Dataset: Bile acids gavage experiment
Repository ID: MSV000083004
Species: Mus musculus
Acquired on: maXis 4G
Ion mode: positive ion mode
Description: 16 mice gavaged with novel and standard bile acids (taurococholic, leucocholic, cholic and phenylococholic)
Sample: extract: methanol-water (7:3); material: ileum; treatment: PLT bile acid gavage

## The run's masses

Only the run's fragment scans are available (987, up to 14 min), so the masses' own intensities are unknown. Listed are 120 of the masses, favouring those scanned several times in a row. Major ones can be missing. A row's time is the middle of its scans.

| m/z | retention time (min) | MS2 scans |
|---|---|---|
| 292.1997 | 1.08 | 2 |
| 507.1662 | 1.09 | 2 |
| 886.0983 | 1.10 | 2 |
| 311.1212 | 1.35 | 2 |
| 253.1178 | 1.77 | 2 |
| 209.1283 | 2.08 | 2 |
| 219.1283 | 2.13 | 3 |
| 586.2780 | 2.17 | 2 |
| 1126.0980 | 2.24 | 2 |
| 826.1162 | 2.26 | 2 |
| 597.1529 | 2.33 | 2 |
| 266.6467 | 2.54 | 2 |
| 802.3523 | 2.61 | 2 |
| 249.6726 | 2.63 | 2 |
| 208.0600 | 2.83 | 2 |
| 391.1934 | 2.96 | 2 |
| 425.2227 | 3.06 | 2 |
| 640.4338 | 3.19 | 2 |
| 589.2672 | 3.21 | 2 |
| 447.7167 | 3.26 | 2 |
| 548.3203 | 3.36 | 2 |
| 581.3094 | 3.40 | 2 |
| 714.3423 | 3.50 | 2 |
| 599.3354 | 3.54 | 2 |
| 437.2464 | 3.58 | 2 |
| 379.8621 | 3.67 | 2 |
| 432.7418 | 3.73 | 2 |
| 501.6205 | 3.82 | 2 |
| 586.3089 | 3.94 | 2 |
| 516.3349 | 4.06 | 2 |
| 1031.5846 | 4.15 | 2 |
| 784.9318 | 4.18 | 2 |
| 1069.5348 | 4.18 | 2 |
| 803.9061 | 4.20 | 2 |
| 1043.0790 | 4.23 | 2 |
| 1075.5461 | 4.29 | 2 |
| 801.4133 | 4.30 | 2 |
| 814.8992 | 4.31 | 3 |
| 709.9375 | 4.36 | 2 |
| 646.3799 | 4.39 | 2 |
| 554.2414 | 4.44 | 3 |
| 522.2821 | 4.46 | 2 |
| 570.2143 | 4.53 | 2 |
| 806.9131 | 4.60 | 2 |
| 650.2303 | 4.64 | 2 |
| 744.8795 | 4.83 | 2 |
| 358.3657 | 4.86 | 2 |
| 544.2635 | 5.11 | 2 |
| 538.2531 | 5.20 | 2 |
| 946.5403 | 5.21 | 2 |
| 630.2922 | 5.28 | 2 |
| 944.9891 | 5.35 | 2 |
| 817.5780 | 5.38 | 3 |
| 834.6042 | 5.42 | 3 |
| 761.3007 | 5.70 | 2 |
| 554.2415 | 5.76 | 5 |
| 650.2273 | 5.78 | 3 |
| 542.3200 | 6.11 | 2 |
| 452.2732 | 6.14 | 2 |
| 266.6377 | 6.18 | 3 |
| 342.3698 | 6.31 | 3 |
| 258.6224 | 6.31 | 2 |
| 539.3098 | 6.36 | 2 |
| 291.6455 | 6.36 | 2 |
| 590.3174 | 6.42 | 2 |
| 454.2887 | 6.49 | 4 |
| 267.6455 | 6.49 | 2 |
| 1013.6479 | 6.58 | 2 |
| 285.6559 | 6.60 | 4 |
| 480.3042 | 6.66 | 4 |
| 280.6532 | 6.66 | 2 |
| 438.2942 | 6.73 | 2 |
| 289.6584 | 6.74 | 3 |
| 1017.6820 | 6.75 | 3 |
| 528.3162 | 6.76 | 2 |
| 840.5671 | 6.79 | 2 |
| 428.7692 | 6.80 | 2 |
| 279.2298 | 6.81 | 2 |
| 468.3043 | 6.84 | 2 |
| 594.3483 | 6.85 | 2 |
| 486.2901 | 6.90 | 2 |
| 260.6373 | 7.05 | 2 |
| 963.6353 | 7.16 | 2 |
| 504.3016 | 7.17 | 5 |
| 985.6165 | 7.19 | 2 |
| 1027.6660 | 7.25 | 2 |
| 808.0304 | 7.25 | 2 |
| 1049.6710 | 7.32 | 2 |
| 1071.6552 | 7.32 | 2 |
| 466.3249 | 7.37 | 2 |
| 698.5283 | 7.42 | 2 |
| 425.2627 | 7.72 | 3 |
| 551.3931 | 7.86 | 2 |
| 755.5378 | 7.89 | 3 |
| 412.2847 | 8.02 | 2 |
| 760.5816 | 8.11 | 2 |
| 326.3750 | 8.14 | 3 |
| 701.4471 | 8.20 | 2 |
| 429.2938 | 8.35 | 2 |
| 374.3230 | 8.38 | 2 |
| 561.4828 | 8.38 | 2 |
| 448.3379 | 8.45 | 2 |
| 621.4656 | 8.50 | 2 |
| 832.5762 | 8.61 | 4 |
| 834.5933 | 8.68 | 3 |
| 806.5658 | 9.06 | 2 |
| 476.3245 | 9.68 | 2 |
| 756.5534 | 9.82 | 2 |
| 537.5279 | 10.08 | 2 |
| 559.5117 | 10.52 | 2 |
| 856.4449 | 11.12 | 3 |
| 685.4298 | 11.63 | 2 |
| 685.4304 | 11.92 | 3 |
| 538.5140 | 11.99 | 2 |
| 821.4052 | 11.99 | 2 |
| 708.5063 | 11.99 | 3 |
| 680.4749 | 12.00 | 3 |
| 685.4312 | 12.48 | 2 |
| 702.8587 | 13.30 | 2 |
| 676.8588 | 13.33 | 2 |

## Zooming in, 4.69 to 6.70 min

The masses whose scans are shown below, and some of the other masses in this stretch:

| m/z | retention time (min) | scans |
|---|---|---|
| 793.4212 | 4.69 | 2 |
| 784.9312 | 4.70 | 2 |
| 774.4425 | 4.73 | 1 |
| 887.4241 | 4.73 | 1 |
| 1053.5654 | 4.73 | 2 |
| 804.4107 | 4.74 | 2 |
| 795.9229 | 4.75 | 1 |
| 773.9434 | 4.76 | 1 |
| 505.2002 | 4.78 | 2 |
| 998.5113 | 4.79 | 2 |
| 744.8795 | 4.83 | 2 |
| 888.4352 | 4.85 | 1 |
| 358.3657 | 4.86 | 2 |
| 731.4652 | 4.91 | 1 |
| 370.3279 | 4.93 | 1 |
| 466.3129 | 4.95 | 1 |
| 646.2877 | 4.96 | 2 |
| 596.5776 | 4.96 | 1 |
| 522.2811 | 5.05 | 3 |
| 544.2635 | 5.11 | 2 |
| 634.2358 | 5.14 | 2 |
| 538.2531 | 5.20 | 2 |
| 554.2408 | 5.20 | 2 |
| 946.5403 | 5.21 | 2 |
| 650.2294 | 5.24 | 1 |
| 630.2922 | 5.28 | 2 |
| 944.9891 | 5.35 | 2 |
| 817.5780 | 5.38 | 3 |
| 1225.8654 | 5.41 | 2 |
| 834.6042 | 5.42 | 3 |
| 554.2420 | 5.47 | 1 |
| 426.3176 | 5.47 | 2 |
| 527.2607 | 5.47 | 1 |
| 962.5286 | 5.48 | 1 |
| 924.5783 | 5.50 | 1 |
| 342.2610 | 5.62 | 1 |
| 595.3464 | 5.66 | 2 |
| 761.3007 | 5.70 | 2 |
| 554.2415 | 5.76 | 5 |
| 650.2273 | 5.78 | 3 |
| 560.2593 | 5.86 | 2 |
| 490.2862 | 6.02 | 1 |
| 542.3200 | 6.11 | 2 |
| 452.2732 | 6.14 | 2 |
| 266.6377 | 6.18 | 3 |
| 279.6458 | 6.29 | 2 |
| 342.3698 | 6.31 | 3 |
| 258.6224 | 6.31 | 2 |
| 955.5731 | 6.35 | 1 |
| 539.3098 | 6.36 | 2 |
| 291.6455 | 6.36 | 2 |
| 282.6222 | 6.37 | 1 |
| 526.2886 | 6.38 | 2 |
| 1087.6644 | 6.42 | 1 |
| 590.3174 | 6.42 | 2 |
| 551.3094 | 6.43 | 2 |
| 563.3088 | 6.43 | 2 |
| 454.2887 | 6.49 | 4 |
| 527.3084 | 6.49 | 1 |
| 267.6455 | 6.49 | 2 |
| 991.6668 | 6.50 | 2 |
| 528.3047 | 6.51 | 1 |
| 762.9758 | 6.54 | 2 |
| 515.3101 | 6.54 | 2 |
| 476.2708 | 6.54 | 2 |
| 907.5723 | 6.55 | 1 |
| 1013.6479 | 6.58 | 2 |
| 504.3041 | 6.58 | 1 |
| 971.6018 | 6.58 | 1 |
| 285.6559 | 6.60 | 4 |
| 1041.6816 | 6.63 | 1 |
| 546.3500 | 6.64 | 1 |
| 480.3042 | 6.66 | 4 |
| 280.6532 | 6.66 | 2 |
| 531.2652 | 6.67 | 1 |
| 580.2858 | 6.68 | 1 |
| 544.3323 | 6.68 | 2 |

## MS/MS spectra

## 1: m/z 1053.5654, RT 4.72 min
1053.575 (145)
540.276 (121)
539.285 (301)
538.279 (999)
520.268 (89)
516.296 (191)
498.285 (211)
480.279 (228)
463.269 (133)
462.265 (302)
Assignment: The ion is C52H90N2NaO14S2+. Much of the strong signal is not assigned to this ion.

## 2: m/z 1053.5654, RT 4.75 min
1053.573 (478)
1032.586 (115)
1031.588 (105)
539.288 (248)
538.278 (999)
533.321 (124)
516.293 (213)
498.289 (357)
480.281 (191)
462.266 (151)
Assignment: Ion formula probably C52H90N2NaO14S2+. Much of the strong signal is not assigned to this ion.

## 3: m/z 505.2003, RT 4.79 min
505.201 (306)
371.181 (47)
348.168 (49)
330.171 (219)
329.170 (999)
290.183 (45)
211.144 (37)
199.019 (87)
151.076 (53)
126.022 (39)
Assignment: The ion is C24H34NaO10+. A better scan would help confirm this.

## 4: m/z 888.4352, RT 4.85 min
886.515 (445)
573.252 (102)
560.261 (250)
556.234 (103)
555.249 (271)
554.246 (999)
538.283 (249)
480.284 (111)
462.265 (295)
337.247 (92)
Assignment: No formula scored well. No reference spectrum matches.

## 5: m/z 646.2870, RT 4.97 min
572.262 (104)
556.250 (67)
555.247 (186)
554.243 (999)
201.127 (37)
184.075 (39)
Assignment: Tentative formulas, best first: C34H45N3NaO6S+, score 0.14. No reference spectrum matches.

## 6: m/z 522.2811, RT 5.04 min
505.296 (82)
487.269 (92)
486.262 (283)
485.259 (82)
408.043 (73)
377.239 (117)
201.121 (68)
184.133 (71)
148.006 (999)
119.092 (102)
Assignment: Ion C26H45NNaO6S+, likely [M+Na]+ of C26H45NO6S; structure open. Class: Steroids and steroid derivatives.
Candidates for C26H45NO6S [M+Na]+, with the chance of each: Taurodeoxycholic acid, CC(CCC(=O)NCCS(=O)(=O)O)C1CCC2C3CCC4CC(O)CCC4(C)C3CC(O)C12C: 0.24; CC(CCC(=O)NCCS(=O)(=O)O)C1CCC2C1C(C)CC1C2C(O)CC2CC(O)CCC21C: 0.05; not listed: 0.71
Assigned peaks: 184.133 = C10H18NO2+; 148.006 = C4H6NO3S+

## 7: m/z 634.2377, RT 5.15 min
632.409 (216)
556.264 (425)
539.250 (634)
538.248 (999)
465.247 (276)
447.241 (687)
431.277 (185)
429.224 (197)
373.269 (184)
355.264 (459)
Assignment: No formula scored well. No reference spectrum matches.

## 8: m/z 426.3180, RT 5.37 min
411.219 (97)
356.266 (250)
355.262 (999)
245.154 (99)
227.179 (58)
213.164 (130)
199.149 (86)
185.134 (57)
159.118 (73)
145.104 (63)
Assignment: The ion is C24H44NO5+. A better scan would help confirm this.

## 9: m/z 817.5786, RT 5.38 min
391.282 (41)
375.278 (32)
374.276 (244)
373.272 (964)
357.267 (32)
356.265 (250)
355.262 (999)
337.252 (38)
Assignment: The ion is C48H81O10+. A better scan would help confirm this.

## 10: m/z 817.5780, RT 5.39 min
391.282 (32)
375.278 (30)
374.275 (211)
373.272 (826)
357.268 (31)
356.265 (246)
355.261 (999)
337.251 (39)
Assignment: The ion is C48H81O10+. A better scan would help confirm this.

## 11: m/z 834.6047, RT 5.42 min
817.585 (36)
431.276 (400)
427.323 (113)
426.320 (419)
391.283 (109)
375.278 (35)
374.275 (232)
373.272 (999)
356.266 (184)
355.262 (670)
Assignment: Ion formula probably C48H84NO10+. This ion alone may not settle the call.

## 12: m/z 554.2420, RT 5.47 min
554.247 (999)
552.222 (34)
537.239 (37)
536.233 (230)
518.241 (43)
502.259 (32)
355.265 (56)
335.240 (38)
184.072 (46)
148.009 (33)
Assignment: No formula scored well. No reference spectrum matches.

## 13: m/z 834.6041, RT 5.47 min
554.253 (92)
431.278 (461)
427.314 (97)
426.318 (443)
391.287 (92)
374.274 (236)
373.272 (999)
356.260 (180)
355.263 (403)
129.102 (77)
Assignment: Ion formula probably C48H84NO10+. This ion alone may not settle the call.

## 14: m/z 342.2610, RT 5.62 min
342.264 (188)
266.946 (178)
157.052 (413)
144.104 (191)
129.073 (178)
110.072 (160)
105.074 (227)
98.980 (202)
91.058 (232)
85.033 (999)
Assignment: Ion formula probably C19H36NO4+. Much of the strong signal is not assigned to this ion.

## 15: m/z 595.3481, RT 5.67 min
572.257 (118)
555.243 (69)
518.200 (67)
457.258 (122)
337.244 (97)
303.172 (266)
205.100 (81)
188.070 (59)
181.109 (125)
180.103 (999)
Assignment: Ion formula probably C38H47N2O4+.
Assigned peaks: 303.172 = C17H23N2O3+; 180.103 = C10H14NO2+

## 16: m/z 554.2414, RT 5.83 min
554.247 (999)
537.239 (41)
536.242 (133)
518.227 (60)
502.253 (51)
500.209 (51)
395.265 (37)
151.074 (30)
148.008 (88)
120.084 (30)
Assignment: Precursor loses 2 H2O to 518.227. No formula scored well. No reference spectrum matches.

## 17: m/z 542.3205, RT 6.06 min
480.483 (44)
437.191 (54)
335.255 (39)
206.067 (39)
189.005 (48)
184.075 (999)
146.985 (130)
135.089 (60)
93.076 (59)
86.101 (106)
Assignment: A weak lead: LPC 20:5, C28H48NO7P, [M+H]+.
Assigned peaks: 184.075 = C5H15NO4P+; 146.985 = C4H4O4P+

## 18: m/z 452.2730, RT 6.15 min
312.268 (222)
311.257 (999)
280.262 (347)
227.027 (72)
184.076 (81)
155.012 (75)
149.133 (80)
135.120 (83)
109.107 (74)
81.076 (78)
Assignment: Ion formula probably C21H43NO7P+.

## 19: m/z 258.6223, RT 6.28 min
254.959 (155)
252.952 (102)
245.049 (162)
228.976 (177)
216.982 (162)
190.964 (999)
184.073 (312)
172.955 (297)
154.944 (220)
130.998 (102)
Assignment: Likely inorganic or metal-containing ion.

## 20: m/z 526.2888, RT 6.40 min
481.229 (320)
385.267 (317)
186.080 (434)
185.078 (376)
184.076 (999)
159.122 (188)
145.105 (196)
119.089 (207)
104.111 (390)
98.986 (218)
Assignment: The ion is C27H45NO7P+. A better scan would help confirm this.

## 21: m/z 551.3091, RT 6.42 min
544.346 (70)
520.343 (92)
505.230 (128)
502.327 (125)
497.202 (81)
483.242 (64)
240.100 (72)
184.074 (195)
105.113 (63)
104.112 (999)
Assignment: The ion is C30H48O7P+. This ion alone may not settle the call. Much of the strong signal is not assigned to this ion.

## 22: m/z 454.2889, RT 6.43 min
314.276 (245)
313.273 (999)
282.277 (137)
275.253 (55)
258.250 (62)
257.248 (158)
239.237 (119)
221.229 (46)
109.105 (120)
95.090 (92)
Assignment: The ion is C21H45NO7P+. A better scan would help confirm this.

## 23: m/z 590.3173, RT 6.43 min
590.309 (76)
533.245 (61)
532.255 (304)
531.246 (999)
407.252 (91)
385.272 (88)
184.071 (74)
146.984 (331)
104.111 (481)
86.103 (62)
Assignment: Ion formula probably C30H50NNaO7P+. A better scan would help confirm this.

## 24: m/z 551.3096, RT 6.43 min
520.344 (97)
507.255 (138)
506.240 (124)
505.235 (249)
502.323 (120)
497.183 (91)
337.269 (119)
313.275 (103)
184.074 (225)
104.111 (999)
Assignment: Ion formula probably C30H48O7P+. This ion alone may not settle the call. Much of the strong signal is not assigned to this ion.

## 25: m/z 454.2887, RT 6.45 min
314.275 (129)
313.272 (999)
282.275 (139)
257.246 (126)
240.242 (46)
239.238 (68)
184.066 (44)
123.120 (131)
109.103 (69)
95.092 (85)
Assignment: The ion is C21H45NO7P+.

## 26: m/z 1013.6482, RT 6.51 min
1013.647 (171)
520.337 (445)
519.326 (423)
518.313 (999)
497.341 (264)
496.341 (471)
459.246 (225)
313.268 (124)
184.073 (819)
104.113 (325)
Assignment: Ion formula probably C48H100N2NaO14P2+. This ion alone may not settle the call.

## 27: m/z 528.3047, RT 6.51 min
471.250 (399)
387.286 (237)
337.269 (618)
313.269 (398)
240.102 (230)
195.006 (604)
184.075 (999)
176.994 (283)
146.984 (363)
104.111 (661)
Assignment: Ion formula probably C27H47NO7P+. The call may need more than this one scan.

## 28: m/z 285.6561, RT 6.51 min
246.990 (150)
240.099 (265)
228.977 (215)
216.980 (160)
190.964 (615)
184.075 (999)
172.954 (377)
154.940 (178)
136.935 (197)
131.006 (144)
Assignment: Likely inorganic or metal-containing ion.

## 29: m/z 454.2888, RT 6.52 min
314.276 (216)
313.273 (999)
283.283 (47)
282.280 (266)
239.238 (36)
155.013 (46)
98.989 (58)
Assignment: The ion is C21H45NO7P+. A better scan would help confirm this.

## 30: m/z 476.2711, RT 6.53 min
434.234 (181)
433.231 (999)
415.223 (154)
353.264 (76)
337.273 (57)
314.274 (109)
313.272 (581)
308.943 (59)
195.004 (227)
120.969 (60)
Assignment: Ion formula probably C21H44NNaO7P+. A better scan would help confirm this.

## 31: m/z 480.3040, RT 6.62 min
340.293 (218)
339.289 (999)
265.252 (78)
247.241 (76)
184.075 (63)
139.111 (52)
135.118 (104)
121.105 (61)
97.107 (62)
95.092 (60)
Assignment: The ion is C23H47NO7P+. A better scan would help confirm this.

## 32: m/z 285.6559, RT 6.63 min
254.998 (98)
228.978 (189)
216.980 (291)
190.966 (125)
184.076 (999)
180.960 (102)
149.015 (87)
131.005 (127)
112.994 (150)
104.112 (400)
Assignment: Likely inorganic or metal-containing ion. A better scan would help confirm this.

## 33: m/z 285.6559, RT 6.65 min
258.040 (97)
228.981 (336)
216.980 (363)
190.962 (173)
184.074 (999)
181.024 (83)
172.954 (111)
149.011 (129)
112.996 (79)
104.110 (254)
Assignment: Likely inorganic or metal-containing ion. A better scan would help confirm this.

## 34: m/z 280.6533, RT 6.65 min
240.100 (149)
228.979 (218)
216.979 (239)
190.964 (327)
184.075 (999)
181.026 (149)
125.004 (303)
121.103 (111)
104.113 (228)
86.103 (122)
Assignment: Likely inorganic or metal-containing ion. A better scan would help confirm this.

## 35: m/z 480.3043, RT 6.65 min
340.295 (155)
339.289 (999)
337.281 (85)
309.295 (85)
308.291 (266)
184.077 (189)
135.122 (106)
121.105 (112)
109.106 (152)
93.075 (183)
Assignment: The ion is C23H47NO7P+.

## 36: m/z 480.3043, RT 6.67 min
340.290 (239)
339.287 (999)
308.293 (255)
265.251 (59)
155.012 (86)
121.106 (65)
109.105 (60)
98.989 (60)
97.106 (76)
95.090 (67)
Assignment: The ion is C23H47NO7P+. A better scan would help confirm this.

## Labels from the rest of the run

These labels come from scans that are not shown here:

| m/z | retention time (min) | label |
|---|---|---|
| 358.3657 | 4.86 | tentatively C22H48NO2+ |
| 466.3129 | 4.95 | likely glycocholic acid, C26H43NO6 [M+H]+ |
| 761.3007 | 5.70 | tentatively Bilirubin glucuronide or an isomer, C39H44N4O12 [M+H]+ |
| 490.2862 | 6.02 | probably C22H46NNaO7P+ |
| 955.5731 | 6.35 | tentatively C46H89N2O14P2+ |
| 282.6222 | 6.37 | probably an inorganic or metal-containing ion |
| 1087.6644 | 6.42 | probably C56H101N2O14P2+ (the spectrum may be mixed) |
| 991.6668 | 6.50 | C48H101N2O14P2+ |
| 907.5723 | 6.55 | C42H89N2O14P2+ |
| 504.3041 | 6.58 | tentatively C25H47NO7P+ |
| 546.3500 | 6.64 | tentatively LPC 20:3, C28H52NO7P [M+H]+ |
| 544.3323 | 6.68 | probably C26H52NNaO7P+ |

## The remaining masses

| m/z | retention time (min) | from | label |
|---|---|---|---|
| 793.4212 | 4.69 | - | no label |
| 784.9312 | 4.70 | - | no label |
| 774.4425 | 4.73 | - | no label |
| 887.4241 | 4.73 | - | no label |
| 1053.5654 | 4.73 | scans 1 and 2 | probably C52H90N2NaO14S2+ (the spectrum may be mixed) |
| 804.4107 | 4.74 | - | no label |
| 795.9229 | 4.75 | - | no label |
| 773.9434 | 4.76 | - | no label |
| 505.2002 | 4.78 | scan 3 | probably C24H34NaO10+ |
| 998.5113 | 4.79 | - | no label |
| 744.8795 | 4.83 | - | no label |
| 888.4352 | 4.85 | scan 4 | no label |
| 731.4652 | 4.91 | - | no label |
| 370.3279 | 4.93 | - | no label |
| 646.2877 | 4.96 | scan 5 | no label |
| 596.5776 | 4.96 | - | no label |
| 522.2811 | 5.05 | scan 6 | probably C26H45NO6S [M+Na]+ |
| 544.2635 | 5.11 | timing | probably [M+2Na-H]+ of the molecule that gives 522.2811 (C26H45NO6S) |
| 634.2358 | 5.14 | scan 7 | no label |
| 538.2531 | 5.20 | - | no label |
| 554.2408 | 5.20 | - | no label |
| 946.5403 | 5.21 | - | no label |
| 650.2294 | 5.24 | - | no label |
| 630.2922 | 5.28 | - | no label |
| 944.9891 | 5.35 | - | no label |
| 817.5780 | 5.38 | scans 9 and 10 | probably C48H81O10+ |
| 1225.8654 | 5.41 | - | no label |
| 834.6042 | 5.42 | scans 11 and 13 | tentatively C48H84NO10+ |
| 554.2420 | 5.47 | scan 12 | no label |
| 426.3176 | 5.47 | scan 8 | probably C24H44NO5+ |
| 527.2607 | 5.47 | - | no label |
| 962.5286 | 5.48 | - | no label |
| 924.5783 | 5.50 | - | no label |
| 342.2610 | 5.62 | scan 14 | tentatively C19H36NO4+ (the spectrum may be mixed) |
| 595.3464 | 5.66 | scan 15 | tentatively C38H47N2O4+ |
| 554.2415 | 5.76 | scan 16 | no label |
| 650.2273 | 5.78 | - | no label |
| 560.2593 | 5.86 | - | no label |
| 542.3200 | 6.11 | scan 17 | tentatively LPC 20:5, C28H48NO7P [M+H]+ |
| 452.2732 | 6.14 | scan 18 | tentatively C21H43NO7P+ |
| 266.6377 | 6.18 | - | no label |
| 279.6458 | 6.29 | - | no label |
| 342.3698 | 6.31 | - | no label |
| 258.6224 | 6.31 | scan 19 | probably an inorganic or metal-containing ion |
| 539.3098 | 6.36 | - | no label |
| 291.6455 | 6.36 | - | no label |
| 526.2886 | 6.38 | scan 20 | probably C27H45NO7P+ |
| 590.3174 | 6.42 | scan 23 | tentatively C30H50NNaO7P+ |
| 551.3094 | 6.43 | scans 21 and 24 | probably C30H48O7P+ (the spectrum may be mixed) |
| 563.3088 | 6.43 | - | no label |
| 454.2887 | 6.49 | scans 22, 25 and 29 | probably C21H45NO7P+ |
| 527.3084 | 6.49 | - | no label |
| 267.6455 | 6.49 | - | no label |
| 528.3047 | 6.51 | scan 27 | tentatively C27H47NO7P+ |
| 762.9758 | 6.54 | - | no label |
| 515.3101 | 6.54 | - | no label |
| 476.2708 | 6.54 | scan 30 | tentatively C21H44NNaO7P+ |
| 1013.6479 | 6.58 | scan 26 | tentatively C48H100N2NaO14P2+ |
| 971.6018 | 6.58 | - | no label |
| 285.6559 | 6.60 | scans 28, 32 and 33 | probably an inorganic or metal-containing ion |
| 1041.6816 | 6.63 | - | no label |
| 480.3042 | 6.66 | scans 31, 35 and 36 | probably C23H47NO7P+ |
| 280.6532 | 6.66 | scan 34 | probably an inorganic or metal-containing ion |
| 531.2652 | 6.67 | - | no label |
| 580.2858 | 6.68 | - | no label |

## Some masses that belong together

- At 5.05 min, 2 masses probably come from one molecule, C26H45NO6S: 522.2811 [M+Na]+ and 544.2635 [M+2Na-H]+.